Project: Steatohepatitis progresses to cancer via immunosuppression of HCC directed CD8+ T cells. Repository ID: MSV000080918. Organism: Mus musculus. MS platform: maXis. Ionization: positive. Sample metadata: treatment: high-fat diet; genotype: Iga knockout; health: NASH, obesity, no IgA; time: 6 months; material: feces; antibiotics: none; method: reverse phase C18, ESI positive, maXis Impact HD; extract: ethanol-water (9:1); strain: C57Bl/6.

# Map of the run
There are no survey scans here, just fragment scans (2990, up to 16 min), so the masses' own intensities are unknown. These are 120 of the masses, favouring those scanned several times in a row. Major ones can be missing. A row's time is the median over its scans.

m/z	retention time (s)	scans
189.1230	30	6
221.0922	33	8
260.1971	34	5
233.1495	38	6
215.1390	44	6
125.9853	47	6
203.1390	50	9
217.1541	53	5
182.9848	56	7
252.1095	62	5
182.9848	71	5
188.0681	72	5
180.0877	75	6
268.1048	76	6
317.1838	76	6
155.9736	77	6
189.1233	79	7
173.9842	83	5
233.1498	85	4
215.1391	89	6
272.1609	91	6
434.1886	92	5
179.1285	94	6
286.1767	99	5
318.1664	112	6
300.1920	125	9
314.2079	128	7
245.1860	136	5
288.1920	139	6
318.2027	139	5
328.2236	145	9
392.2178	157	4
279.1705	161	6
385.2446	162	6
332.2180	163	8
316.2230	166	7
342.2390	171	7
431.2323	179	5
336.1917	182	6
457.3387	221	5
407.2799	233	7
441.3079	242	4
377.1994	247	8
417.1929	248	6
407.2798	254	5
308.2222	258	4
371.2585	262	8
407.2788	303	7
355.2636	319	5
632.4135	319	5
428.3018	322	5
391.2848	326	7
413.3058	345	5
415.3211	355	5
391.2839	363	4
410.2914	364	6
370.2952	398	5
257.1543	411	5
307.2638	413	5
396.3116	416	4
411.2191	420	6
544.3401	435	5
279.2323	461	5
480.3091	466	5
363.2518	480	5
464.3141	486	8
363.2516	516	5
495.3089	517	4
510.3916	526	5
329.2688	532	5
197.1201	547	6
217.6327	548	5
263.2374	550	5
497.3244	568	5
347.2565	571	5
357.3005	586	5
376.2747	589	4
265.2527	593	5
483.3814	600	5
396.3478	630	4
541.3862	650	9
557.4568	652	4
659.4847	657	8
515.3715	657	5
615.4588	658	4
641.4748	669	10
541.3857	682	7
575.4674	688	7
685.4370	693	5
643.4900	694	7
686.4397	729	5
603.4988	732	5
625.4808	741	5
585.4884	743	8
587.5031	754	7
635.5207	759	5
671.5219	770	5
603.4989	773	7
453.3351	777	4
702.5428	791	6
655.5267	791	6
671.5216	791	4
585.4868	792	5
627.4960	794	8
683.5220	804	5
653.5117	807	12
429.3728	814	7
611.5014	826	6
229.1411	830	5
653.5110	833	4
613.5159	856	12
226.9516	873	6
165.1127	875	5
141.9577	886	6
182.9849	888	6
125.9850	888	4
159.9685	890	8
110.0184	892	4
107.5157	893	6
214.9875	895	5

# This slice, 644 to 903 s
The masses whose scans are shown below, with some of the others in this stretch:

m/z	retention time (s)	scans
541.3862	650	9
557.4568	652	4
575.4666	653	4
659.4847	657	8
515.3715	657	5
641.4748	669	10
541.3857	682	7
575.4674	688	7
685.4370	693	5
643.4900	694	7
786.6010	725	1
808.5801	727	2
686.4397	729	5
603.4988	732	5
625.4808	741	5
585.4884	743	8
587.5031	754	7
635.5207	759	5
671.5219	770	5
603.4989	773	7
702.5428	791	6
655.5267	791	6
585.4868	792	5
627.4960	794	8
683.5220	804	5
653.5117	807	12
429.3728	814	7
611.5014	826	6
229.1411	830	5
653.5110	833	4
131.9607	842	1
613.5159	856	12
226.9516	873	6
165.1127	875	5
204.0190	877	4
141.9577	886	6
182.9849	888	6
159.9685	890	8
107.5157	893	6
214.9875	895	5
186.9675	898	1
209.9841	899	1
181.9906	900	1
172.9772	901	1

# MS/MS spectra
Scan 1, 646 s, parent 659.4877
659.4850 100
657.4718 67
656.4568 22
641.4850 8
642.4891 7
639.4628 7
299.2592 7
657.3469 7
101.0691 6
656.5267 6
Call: Ion formula probably C40H67O7+.

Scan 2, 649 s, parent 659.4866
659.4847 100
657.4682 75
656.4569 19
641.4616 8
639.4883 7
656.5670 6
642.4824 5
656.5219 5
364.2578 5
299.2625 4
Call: Ion formula probably C40H67O7+. This scan alone may not settle the call.

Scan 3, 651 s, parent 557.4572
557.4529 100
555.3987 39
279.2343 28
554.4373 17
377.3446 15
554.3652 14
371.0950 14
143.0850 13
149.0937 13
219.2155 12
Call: Ion formula probably C36H61O4+.

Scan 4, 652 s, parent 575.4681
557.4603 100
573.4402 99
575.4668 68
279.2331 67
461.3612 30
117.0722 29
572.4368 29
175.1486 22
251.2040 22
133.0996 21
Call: Ion formula probably C36H63O5+. Much of the strong signal is not assigned to this ion.

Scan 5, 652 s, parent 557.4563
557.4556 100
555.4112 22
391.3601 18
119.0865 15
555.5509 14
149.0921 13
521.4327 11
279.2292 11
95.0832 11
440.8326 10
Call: Ion formula probably C36H61O4+. This scan alone may not settle the call.

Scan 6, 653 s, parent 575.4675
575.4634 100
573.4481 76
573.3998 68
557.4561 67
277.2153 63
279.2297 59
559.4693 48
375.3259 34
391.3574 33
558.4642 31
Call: The ion is C36H63O5+.

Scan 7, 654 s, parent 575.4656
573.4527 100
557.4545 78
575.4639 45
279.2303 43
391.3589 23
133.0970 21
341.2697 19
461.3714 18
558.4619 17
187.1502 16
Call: Ion formula probably C36H63O5+.

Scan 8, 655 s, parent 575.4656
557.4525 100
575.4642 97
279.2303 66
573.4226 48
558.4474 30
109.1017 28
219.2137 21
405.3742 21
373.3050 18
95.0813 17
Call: Ion formula probably C36H63O5+. This scan alone may not settle the call.

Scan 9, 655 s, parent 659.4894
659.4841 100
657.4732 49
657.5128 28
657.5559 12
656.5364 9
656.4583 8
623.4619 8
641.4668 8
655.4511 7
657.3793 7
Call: Ion formula probably C40H67O7+.

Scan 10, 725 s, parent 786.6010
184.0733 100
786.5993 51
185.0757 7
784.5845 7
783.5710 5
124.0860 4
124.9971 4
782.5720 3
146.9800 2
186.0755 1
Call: Level 3: PC 36:2 | C44H84NO8P | [M+H]+.
Peak assignments:
  786.5993 = C44H85NO8P+ precursor
  184.0733 = C5H15NO4P+

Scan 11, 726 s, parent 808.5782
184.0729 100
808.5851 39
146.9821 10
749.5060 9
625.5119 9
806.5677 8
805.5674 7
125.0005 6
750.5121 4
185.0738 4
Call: Comes out with scan 10, and the two masses fit one molecule, C44H84NO8P, as [M+H]+ there and [M+Na]+ here. So this ion is probably C44H84NNaO8P+.
Peak assignments:
  808.5851 = C44H84NNaO8P+ precursor
  749.5060 = C41H75NaO8P+ loss of C3H9N
  146.9821 = C2H5NaO4P+
  125.0005 = C2H6O4P+

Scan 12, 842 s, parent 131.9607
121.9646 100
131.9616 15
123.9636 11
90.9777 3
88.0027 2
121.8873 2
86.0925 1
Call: Likely inorganic or metal-containing ion. This scan alone may not settle the call.

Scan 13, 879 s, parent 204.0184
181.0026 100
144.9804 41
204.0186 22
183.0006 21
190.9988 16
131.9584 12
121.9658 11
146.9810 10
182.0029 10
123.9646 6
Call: Reads as iron adduct ion (FeC5H12N2O3+).

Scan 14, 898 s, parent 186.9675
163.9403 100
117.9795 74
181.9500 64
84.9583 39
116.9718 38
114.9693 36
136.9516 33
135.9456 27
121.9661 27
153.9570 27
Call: Likely inorganic or metal-containing ion.

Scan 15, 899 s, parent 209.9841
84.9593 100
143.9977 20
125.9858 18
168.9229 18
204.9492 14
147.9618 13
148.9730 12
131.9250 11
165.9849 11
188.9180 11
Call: Likely inorganic or metal-containing ion.

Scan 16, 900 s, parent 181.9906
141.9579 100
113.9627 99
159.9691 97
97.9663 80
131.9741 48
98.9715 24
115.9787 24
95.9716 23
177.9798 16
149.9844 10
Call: Likely inorganic or metal-containing ion.

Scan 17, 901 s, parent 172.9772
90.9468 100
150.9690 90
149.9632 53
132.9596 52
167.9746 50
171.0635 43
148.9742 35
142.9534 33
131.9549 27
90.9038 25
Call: Likely inorganic or metal-containing ion.

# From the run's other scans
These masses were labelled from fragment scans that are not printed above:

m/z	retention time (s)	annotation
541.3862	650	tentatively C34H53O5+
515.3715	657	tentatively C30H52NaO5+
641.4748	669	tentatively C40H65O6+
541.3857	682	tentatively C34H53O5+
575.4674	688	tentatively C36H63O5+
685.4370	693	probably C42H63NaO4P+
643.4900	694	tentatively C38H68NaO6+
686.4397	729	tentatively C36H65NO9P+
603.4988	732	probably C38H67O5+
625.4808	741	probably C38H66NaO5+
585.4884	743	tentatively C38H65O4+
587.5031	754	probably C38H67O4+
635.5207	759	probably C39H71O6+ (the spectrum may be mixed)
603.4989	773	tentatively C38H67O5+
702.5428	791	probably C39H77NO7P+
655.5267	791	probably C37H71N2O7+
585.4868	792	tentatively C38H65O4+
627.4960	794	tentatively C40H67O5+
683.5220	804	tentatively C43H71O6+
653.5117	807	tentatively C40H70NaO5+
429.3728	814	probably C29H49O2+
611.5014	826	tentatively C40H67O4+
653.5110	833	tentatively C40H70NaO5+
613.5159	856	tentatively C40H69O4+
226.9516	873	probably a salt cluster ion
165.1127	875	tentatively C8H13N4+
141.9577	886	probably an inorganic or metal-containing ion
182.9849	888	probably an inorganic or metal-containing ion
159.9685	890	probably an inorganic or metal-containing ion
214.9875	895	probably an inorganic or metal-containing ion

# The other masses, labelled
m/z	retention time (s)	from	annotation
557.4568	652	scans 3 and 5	tentatively C36H61O4+
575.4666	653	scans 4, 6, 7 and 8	tentatively C36H63O5+ (the spectrum may be mixed)
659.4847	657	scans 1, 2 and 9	tentatively C40H67O7+
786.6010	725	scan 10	PC 36:2, C44H84NO8P [M+H]+
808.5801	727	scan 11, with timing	probably [M+Na]+ of the molecule that gives 786.6010 (PC 36:2)
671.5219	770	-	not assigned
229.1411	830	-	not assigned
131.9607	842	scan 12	probably an inorganic or metal-containing ion
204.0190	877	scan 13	probably an iron adduct ion
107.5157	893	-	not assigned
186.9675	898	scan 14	probably an inorganic or metal-containing ion
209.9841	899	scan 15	probably an inorganic or metal-containing ion
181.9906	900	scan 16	probably an inorganic or metal-containing ion
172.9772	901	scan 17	probably an inorganic or metal-containing ion

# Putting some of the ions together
- At 725 s, 2 masses probably come from one molecule, PC 36:2 (C44H84NO8P): 786.6010 [M+H]+ and 808.5801 [M+Na]+.